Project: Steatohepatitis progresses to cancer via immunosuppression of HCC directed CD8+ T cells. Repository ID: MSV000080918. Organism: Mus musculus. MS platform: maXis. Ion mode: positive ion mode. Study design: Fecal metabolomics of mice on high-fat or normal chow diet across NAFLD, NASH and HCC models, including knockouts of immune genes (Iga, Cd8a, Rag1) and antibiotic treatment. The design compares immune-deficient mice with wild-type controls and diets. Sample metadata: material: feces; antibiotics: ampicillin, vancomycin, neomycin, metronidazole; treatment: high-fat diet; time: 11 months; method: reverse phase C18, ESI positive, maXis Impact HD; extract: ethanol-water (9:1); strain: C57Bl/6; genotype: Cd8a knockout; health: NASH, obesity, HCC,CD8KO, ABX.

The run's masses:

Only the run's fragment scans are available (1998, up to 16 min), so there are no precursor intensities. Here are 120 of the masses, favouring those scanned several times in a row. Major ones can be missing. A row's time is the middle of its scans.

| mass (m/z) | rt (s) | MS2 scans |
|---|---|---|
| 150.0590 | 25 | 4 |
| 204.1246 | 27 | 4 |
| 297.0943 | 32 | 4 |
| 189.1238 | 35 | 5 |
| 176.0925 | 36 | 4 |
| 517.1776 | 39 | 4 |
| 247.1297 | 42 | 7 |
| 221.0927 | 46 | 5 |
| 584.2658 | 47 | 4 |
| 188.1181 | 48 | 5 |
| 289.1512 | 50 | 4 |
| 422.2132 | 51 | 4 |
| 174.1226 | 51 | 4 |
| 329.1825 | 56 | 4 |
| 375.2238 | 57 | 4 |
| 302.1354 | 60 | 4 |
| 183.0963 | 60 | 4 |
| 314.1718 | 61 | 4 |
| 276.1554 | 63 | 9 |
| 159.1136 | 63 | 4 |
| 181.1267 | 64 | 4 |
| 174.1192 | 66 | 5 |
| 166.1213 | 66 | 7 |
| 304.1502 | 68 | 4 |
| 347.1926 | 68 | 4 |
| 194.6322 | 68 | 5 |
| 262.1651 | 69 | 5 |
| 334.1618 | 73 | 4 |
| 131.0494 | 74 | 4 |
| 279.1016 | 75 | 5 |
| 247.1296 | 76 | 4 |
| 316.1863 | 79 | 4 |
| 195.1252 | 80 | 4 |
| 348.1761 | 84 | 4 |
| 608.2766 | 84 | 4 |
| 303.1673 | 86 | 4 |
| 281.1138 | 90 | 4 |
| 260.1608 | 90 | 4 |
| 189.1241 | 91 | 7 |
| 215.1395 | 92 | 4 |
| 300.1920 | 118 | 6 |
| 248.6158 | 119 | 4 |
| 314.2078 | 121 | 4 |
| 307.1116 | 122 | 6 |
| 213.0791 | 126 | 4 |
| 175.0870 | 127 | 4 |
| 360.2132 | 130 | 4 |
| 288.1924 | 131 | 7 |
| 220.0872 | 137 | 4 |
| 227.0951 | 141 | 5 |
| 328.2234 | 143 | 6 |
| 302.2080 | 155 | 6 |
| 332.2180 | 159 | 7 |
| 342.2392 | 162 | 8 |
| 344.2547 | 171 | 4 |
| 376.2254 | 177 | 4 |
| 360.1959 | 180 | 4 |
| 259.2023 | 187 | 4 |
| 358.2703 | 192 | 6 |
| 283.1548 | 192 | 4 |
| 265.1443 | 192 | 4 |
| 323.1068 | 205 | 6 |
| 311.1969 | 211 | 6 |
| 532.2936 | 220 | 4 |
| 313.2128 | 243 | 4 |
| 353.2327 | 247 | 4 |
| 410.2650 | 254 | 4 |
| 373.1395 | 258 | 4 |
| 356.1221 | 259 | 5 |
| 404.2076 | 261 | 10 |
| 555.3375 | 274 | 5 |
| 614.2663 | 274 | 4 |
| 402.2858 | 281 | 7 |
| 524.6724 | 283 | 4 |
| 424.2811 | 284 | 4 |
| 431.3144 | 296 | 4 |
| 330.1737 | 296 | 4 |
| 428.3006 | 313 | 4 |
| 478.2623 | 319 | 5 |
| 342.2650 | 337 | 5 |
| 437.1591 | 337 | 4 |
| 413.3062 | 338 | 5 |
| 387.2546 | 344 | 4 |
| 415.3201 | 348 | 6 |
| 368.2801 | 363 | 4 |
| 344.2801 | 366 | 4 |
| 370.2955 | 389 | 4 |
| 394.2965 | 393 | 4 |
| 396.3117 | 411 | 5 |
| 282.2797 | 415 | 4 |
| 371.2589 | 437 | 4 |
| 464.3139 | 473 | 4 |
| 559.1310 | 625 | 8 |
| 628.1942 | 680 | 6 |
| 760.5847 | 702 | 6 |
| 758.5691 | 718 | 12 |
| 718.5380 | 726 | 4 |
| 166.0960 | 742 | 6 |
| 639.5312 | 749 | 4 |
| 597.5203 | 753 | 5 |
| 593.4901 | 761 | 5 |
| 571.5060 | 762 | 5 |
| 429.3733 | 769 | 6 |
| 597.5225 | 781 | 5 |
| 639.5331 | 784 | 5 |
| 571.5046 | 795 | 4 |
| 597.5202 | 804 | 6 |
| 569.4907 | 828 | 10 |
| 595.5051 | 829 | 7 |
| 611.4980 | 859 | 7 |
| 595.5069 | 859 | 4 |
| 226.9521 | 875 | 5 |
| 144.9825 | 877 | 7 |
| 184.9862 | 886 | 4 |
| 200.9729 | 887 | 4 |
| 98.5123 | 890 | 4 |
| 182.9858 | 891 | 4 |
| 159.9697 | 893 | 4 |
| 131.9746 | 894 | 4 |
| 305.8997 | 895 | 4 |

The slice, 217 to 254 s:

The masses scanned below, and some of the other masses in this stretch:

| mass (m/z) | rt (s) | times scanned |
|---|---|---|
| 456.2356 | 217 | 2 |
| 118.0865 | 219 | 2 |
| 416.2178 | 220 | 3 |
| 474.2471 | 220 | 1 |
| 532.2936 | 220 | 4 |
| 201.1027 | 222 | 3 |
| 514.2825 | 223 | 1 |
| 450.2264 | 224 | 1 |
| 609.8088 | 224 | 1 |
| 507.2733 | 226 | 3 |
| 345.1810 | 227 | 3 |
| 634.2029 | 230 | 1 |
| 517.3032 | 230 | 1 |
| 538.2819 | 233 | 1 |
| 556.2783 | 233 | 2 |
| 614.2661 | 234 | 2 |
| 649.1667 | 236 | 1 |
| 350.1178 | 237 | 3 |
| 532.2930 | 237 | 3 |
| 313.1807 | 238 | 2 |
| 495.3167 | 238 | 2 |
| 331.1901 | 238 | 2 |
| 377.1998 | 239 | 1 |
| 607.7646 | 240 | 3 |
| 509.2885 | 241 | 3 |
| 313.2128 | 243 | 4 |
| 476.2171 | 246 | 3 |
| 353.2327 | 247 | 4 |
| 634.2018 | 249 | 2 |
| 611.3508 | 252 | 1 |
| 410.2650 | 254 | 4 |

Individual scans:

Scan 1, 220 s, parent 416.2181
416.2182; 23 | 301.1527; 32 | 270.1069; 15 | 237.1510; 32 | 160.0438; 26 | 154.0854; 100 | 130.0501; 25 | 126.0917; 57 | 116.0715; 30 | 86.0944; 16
Likely formula C22H29N3O5 ([M+H]+, ion C22H30N3O5+). A better scan would help confirm this.
Assigned peaks:
m/z 416.2182 precursor
m/z 301.1527 C17H21N2O3+
m/z 270.1069 C11H16N3O5+
m/z 154.0854 C8H12NO2+
m/z 130.0501 C5H8NO3+
m/z 126.0917 C7H12NO+
m/z 116.0715 C5H10NO2+

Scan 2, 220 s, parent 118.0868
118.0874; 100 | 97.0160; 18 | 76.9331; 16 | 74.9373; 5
Tentative composition C5H12NO2+.

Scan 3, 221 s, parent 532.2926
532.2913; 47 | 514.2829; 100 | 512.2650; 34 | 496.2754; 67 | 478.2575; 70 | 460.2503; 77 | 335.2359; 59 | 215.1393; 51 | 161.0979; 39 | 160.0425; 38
Tentative composition C26H46NO8S+. A better scan would help confirm this.
Assigned peaks:
m/z 532.2913 precursor
m/z 514.2829 C26H44NO7S+ loss of H2O
m/z 496.2754 C26H42NO6S+ loss of 2 H2O
m/z 460.2503 C26H38NO4S+
m/z 335.2359 C24H31O+
m/z 161.0979 C8H17OS+
m/z 160.0425 C6H10NO2S+
Chance of each structure for C26H45NO8S [M+H]+:
CC(CCC(=O)NCCS(=O)(=O)O)C1CCC2C3C(O)CC4C(O)C(O)CCC4(C)C3CC(O)C12C: 11%
CCC12CCC(O)CC1C(O)C(O)C1C3CCC(C(C)CCC(=O)NCCS(=O)(=O)O)C3C(O)CC12: 11%
CC(CCC(=O)NCCS(=O)(=O)O)C1CCC2(O)C3C(O)CC4CC(O)CC(O)C4(C)C3CCC12C: 4%
CC(CC(O)C(=O)NCCS(=O)(=O)O)C1CC(O)C2C3C(O)CC4CC(O)CCC4(C)C3CCC12C: 3%
something else: 71%

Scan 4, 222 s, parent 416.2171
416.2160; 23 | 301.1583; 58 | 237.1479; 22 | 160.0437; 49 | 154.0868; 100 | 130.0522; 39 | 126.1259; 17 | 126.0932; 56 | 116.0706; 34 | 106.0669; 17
Likely formula C22H29N3O5 ([M+H]+, ion C22H30N3O5+). A better scan would help confirm this.
Assigned peaks:
m/z 416.2160 precursor
m/z 237.1479 C14H21O3+
m/z 154.0868 C8H12NO2+
m/z 126.1259 C8H16N+
m/z 116.0706 C5H10NO2+

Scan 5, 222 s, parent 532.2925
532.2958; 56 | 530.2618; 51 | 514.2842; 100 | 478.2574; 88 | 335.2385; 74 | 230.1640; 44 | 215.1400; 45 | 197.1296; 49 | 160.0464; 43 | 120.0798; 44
Tentative composition C26H46NO8S+. A better scan would help confirm this.
Assigned peaks:
m/z 532.2958 precursor
m/z 514.2842 C26H44NO7S+ loss of H2O
m/z 120.0798 C8H10N+
Chance of each structure for C26H45NO8S [M+H]+:
CC(CCC(=O)NCCS(=O)(=O)O)C1CCC2C3C(O)CC4C(O)C(O)CCC4(C)C3CC(O)C12C: 11%
CCC12CCC(O)CC1C(O)C(O)C1C3CCC(C(C)CCC(=O)NCCS(=O)(=O)O)C3C(O)CC12: 11%
CC(CCC(=O)NCCS(=O)(=O)O)C1CCC2(O)C3C(O)CC4CC(O)CC(O)C4(C)C3CCC12C: 4%
CC(CC(O)C(=O)NCCS(=O)(=O)O)C1CC(O)C2C3C(O)CC4CC(O)CCC4(C)C3CCC12C: 3%
something else: 71%

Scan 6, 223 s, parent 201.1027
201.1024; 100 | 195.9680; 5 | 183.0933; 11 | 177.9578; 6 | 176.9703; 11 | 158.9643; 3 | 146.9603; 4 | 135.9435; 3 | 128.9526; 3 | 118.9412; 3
Tentative composition C12H13N2O+. This spectrum alone may not be enough to confirm it.

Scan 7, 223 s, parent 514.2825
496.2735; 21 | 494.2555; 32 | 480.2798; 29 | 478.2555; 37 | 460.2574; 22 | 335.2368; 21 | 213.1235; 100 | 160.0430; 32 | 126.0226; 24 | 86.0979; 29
Tentative composition C26H44NO7S+.
Assigned peaks:
m/z 496.2735 C26H42NO6S+ loss of H2O
m/z 160.0430 C6H10NO2S+
m/z 126.0226 C2H8NO3S+
m/z 86.0979 C5H12N+
Chance of each structure for C26H43NO7S [M+H]+:
7-oxo-taurodeoxycholate, CC(CCC(=O)NCCS(=O)(=O)O)C1CCC2C3C(=O)CC4CC(O)CCC4(C)C3CC(O)C12C: 38%
something else: 62%

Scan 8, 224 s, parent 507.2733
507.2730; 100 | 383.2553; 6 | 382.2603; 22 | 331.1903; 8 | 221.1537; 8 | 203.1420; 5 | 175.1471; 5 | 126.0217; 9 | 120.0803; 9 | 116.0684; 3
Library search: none. Formula: undetermined.

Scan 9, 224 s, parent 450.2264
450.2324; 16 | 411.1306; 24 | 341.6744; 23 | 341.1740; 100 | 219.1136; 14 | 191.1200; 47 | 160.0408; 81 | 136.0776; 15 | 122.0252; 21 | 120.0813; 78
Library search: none. Formula: undetermined. By mass alone: 120.0813 C8H10N+. Commonly read as 120.0813 (phenylalanine immonium), though other structures fit.

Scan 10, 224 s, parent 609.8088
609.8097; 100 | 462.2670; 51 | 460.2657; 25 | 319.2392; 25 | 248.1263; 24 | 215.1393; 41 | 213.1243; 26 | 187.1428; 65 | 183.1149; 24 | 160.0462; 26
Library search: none. Formula: undetermined.

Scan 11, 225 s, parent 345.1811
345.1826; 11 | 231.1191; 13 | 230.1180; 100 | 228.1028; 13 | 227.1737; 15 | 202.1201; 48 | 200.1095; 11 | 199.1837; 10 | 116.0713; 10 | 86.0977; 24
Likely formula C19H24N2O4 ([M+H]+, ion C19H25N2O4+).
Assigned peaks:
m/z 345.1826 precursor
m/z 230.1180 C14H16NO2+
m/z 228.1028 C14H14NO2+
m/z 116.0713 C5H10NO2+
m/z 86.0977 C5H12N+

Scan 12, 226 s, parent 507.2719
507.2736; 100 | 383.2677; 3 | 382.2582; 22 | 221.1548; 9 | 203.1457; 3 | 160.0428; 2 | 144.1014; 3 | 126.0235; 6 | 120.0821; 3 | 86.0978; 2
Tentative composition C23H43N2O8S+.
Assigned peaks:
m/z 507.2736 precursor
m/z 203.1457 C11H23OS+
m/z 160.0428 C6H10NO2S+
m/z 144.1014 C7H14NO2+
m/z 126.0235 C2H8NO3S+
m/z 120.0821 C8H10N+
m/z 86.0978 C5H12N+
Chance of each structure for C23H42N2O8S [M+H]+:
C[N+](C)(C)CC(CC(=O)[O-])OC(=O)CCCCCCCC=CCCCC(=O)NCCS(=O)(=O)O (in silico): 19%
something else: 81%

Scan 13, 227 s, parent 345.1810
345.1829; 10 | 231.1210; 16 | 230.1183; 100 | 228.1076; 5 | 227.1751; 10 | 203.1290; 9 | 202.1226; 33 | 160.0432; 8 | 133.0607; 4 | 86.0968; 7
Likely formula C19H24N2O4 ([M+H]+, ion C19H25N2O4+).
Assigned peaks:
m/z 345.1829 precursor
m/z 230.1183 C14H16NO2+
m/z 203.1290 C10H19O4+
m/z 202.1226 C13H16NO+
m/z 86.0968 C5H12N+
Chance of each structure for C19H24N2O4 [M+H]+:
CC(C)C(NC(=O)C=Cc1ccccc1)C(=O)N1CCCC1C(=O)O: 16%
O=C(O)C1CCCN1C(=O)C1CCCN1C(=O)CCc1ccccc1 (in silico): 7%
something else: 77%

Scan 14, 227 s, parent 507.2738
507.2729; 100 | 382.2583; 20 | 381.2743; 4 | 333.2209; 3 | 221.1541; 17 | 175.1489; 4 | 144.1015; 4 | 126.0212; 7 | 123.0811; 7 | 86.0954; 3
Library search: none. Formula: undetermined. By mass alone: 86.0954 C5H12N+. Commonly read as 86.0954 (leucine or isoleucine immonium), though other structures fit.

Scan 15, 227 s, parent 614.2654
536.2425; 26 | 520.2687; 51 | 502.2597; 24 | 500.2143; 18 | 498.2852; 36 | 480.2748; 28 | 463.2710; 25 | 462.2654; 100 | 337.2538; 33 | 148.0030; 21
Tentative composition C26H48NO11S2+. This ion alone may not settle the call.

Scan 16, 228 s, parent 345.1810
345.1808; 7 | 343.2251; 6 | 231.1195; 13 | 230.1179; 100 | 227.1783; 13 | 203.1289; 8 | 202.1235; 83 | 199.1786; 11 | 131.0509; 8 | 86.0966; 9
Likely formula C19H24N2O4 ([M+H]+, ion C19H25N2O4+).
Assigned peaks:
m/z 345.1808 precursor
m/z 230.1179 C14H16NO2+
m/z 227.1783 C17H23+
m/z 202.1235 C13H16NO+
m/z 86.0966 C5H12N+
Chance of each structure for C19H24N2O4 [M+H]+:
CC(C)C(NC(=O)C=Cc1ccccc1)C(=O)N1CCCC1C(=O)O: 16%
O=C(O)C1CCCN1C(=O)C1CCCN1C(=O)CCc1ccccc1 (in silico): 7%
something else: 77%

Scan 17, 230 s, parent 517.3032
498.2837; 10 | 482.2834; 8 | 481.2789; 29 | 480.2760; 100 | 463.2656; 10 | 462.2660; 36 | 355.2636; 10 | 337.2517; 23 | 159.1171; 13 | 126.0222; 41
Likely formula C26H45NO7S ([M+H]+, ion C26H46NO7S+). What was isolated is the M+1 isotope of that ion.

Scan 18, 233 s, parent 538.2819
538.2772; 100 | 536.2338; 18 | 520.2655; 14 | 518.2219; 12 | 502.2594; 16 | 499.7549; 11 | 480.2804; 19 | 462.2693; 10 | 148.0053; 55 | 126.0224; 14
Tentatively Taurocholic acid, CC(CCC(=O)NCCS(=O)(=O)O)C1CCC2C3C(O)CC4CC(O)CCC4(C)C3CC(O)C12C or a related isomer (C26H45NO7S, [M+Na]+). Class: Steroids and steroid derivatives.
Assigned peaks:
m/z 538.2772 precursor
m/z 520.2655 C26H43NNaO6S+ loss of H2O
m/z 126.0224 C2H8NO3S+

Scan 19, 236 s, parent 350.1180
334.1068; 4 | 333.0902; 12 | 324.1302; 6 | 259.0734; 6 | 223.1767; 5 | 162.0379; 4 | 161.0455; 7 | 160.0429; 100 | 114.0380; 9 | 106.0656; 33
Likely Ampicillin, CC1(C)SC2C(NC(=O)C(N)c3ccccc3)C(=O)N2C1C(=O)O or a close isomer (C16H19N3O4S, [M+H]+). Class: Lactams.
Assigned peaks:
m/z 333.0902 C16H17N2O4S+ loss of NH3
m/z 162.0379 C9H8NS+
m/z 160.0429 C6H10NO2S+
m/z 114.0380 C5H8NS+
m/z 106.0656 C7H8N+

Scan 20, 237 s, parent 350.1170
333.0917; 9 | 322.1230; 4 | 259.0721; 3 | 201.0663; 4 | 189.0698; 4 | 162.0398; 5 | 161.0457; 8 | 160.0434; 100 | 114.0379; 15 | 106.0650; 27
Ion formula C16H20N3O4S+; adduct and structure open. Class: Lactams.
Assigned peaks:
m/z 333.0917 C16H17N2O4S+ loss of NH3
m/z 201.0663 C11H9N2O2+
m/z 160.0434 C6H10NO2S+
m/z 114.0379 C5H8NS+
m/z 106.0650 C7H8N+

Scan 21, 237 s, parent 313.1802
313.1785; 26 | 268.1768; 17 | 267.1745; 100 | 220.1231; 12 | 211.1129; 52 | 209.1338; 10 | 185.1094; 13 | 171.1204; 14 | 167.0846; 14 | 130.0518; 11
Likely formula C20H24O3 ([M+H]+, ion C20H25O3+).
Assigned peaks:
m/z 313.1785 precursor
m/z 267.1745 C19H23O+ loss of CH2O2
m/z 211.1129 C15H15O+
m/z 209.1338 C16H17+
m/z 167.0846 C13H11+

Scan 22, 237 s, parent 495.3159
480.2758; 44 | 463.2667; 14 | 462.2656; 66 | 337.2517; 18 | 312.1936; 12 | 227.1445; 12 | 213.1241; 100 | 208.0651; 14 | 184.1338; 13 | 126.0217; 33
Tentative composition C25H43N4O6+.
Assigned peaks:
m/z 312.1936 C15H26N3O4+
m/z 227.1445 C16H19O+
m/z 213.1241 C10H17N2O3+
m/z 184.1338 C10H18NO2+

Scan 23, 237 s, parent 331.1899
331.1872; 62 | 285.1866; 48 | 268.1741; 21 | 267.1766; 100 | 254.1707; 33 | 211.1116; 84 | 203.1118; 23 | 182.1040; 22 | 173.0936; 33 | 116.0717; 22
Likely formula C20H26O4 ([M+H]+, ion C20H27O4+).

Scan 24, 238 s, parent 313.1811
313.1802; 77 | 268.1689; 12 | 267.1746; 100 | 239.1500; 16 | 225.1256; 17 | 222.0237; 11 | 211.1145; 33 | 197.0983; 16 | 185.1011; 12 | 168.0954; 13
Appears at about the same time as scan 23, and the two masses fit one molecule, C20H26O4, as [M+H]+ there and [M+H-H2O]+ here. That would make the ion C20H25O3+.
Assigned peaks:
m/z 313.1802 precursor
m/z 267.1746 C19H23O+ loss of CH2O2
m/z 225.1256 C16H17O+ loss of C4H8O2

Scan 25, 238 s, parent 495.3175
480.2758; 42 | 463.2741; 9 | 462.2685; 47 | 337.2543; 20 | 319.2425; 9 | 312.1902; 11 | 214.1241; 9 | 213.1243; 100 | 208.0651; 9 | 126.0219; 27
Tentative composition C25H43N4O6+.
Assigned peaks:
m/z 312.1902 C15H26N3O4+
m/z 214.1241 C14H16NO+
m/z 213.1243 C10H17N2O3+

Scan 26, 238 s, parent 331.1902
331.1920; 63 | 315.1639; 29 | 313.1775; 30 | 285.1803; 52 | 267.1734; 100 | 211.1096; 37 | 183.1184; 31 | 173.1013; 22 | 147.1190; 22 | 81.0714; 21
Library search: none. Formula: undetermined. Losses from the precursor: H2O to 313.1775, CH2O2 + H2O to 267.1734. By mass alone: 81.0714 C6H9+.

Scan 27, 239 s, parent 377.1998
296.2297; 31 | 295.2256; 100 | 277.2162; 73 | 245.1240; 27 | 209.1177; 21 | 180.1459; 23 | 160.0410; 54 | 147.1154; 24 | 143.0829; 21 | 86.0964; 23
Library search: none. Formula: undetermined. By mass alone: 86.0964 C5H12N+. Commonly read as 86.0964 (leucine or isoleucine immonium), though other structures fit.

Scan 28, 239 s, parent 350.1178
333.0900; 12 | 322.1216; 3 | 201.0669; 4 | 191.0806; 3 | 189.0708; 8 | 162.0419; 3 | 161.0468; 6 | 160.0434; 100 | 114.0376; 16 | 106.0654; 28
Likely Ampicillin, CC1(C)SC2C(NC(=O)C(N)c3ccccc3)C(=O)N2C1C(=O)O or a close isomer (C16H19N3O4S, [M+H]+). Class: Lactams.
Assigned peaks:
m/z 333.0900 C16H17N2O4S+ loss of NH3
m/z 201.0669 C11H9N2O2+
m/z 160.0434 C6H10NO2S+
m/z 114.0376 C5H8NS+
m/z 106.0654 C7H8N+

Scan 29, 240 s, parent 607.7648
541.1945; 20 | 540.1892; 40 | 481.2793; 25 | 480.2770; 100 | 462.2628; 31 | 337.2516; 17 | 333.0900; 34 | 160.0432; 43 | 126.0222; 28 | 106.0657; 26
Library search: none. Formula: undetermined. By mass alone: 106.0657 C7H8N+.

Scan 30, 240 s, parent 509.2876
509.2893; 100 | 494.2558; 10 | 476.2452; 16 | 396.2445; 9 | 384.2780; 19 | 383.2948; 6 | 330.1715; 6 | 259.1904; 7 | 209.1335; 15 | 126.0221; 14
Likely formula C23H44N2O8S ([M+H]+, ion C23H45N2O8S+). A better scan would help confirm this.
Assigned peaks:
m/z 509.2893 precursor
m/z 384.2780 C21H38NO5+
m/z 330.1715 C16H28NO4S+
m/z 259.1904 C14H27O4+
m/z 126.0221 C2H8NO3S+
Chance of each structure for C23H44N2O8S [M+H]+:
C[N+](C)(C)CC(CC(=O)[O-])OC(=O)CCCCCCCCCCCCC(=O)NCCS(=O)(=O)O (in silico): 17%
something else: 83%

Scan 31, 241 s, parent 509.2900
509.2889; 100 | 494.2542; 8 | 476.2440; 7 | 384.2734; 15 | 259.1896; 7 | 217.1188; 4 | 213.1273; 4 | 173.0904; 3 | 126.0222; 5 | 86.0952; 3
Likely formula C23H44N2O8S ([M+H]+, ion C23H45N2O8S+). A better scan would help confirm this.
Assigned peaks:
m/z 509.2889 precursor
m/z 384.2734 C21H38NO5+
m/z 259.1896 C14H27O4+
m/z 217.1188 C9H17N2O4+
m/z 213.1273 C15H17O+
m/z 173.0904 C7H13N2O3+
m/z 126.0222 C2H8NO3S+
m/z 86.0952 C5H12N+
Chance of each structure for C23H44N2O8S [M+H]+:
C[N+](C)(C)CC(CC(=O)[O-])OC(=O)CCCCCCCCCCCCC(=O)NCCS(=O)(=O)O (in silico): 17%
something else: 83%

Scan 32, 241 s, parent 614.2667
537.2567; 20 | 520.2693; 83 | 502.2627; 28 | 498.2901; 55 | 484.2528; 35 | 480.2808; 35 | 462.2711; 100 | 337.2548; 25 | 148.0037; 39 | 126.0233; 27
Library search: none. Tentative formulas, best first: C36H41NO6P+ 0.15.

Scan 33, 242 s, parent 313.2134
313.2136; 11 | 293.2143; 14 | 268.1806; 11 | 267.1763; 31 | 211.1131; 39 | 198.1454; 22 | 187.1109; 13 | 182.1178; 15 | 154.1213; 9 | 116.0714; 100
Likely formula C16H28N2O4 ([M+H]+, ion C16H29N2O4+). Class: Carboxylic acids and derivatives. A better scan would help confirm this.
Assigned peaks:
m/z 313.2136 precursor
m/z 187.1109 C13H15O+
m/z 182.1178 C10H16NO2+
m/z 154.1213 C9H16NO+
m/z 116.0714 C5H10NO2+

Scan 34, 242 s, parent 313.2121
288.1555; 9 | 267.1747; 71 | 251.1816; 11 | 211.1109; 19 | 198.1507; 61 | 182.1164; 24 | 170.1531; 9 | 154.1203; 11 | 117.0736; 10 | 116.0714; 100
Tentative composition C16H29N2O4+.
Assigned peaks:
m/z 198.1507 C11H20NO2+
m/z 182.1164 C10H16NO2+
m/z 170.1531 C10H20NO+
m/z 116.0714 C5H10NO2+

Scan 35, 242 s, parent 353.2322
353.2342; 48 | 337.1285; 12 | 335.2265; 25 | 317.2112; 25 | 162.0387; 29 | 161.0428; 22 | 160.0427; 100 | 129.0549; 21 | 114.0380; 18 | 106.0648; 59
Tentative composition C20H33O5+. Much of the strong signal is not assigned to this ion.

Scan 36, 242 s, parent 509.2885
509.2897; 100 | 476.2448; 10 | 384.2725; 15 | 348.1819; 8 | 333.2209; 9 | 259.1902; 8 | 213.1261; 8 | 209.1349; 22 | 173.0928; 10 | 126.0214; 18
Likely formula C23H44N2O8S ([M+H]+, ion C23H45N2O8S+). A better scan would help confirm this.
Assigned peaks:
m/z 509.2897 precursor
m/z 384.2725 C21H38NO5+
m/z 348.1819 C16H30NO5S+
m/z 259.1902 C14H27O4+
m/z 213.1261 C15H17O+
m/z 209.1349 C13H21S+
m/z 173.0928 C7H13N2O3+
m/z 126.0214 C2H8NO3S+
Chance of each structure for C23H44N2O8S [M+H]+:
C[N+](C)(C)CC(CC(=O)[O-])OC(=O)CCCCCCCCCCCCC(=O)NCCS(=O)(=O)O (in silico): 17%
something else: 83%

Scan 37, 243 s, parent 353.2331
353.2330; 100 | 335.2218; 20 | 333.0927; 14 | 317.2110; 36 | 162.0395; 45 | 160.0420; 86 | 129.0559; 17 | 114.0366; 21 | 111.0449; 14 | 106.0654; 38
Tentative composition C20H33O5+. Much of the strong signal is not assigned to this ion.

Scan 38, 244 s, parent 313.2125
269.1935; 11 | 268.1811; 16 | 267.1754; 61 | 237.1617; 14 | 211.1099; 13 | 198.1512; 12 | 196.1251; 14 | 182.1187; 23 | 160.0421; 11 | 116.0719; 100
Likely formula C16H28N2O4 ([M+H]+, ion C16H29N2O4+). Class: Carboxylic acids and derivatives. A better scan would help confirm this.
Assigned peaks:
m/z 237.1617 C13H21N2O2+ loss of C3H8O2
m/z 211.1099 C10H15N2O3+
m/z 182.1187 C10H16NO2+
m/z 116.0719 C5H10NO2+

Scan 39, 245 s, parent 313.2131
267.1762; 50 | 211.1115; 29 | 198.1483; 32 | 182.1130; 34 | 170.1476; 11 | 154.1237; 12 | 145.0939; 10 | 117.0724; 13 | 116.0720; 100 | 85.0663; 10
Likely formula C16H28N2O4 ([M+H]+, ion C16H29N2O4+). Class: Carboxylic acids and derivatives. A better scan would help confirm this.
Assigned peaks:
m/z 198.1483 C11H20NO2+
m/z 154.1237 C9H16NO+
m/z 116.0720 C5H10NO2+
m/z 85.0663 C5H9O+

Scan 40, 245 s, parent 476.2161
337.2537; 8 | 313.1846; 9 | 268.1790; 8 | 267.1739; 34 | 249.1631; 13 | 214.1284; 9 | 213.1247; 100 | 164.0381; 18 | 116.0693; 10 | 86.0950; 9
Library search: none. Formula: undetermined. By mass alone: 116.0693 C5H10NO2+, 86.0950 C5H12N+.

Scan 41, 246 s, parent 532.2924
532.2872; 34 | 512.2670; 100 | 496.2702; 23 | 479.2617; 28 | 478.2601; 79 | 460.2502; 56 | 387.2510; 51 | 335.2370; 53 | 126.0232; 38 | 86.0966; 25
Tentative composition C26H46NO8S+. Class: Steroids and steroid derivatives.
Assigned peaks:
m/z 496.2702 C26H42NO6S+ loss of 2 H2O
m/z 478.2601 C26H40NO5S+ loss of 3 H2O
m/z 460.2502 C26H38NO4S+
m/z 387.2510 C24H35O4+
m/z 126.0232 C2H8NO3S+
m/z 86.0966 C5H12N+
Chance of each structure for C26H45NO8S [M+H]+:
CCC12CCC(O)CC1C(O)C(O)C1C3CCC(C(C)CCC(=O)NCCS(=O)(=O)O)C3C(O)CC12: 20%
CC(CCC(=O)NCCS(=O)(=O)O)C1CCC2C3C(O)CC4C(O)C(O)CCC4(C)C3CC(O)C12C: 11%
CC(CCC(=O)NCCS(=O)(=O)O)C1CCC2(O)C3C(O)CC4CC(O)CC(O)C4(C)C3CCC12C: 6%
something else: 63%

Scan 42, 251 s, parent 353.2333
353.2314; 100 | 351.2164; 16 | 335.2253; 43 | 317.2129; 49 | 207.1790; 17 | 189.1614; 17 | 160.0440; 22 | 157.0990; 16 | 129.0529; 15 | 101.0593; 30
Tentative composition C20H33O5+.

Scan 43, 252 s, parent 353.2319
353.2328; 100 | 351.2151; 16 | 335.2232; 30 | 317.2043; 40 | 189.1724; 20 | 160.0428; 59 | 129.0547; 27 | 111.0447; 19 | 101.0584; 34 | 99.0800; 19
Tentative composition C20H33O5+.

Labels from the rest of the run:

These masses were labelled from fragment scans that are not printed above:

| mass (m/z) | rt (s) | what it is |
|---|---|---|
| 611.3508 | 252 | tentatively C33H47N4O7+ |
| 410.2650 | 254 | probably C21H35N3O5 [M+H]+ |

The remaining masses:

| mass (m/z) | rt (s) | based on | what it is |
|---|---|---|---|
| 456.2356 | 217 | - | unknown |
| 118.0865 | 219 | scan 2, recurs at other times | tentatively C5H12NO2+ (perhaps background, or a peak's tail) |
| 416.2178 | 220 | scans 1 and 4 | probably C22H29N3O5 [M+H]+ |
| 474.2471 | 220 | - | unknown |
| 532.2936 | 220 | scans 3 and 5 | tentatively C26H46NO8S+ |
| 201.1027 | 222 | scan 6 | tentatively C12H13N2O+ |
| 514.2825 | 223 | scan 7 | tentatively C26H44NO7S+ |
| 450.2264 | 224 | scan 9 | unknown |
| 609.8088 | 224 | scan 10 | unknown |
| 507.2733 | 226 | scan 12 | tentatively C23H43N2O8S+ |
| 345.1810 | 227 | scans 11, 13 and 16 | probably C19H24N2O4 [M+H]+ |
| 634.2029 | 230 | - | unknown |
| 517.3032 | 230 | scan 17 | perhaps an isotope peak of C26H46NO7S+ |
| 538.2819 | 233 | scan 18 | tentatively Taurocholic acid or an isomer, C26H45NO7S [M+Na]+ |
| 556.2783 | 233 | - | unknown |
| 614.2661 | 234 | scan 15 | tentatively C26H48NO11S2+ |
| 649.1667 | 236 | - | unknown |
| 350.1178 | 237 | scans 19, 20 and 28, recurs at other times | likely Ampicillin or an isomer, C16H19N3O4S [M+H]+ (perhaps background, or a peak's tail) |
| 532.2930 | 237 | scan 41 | tentatively C26H46NO8S+ |
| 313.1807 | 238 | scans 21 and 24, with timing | probably [M+H-H2O]+ of the molecule that gives 331.1901 (C20H26O4) |
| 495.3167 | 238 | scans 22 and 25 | tentatively C25H43N4O6+ |
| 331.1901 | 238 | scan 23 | probably C20H26O4 [M+H]+ |
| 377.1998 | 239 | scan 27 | unknown |
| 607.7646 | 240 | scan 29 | unknown |
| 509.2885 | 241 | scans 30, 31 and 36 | probably C23H44N2O8S [M+H]+ |
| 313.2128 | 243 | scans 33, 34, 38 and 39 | probably C16H28N2O4 [M+H]+ |
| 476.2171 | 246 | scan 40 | unknown |
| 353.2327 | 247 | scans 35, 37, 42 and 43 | tentatively C20H33O5+ (the spectrum may be mixed) |
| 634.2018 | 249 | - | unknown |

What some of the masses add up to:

- At 238 s, 2 masses probably come from one molecule, C20H26O4: 331.1901 [M+H]+ and 313.1807 [M+H-H2O]+.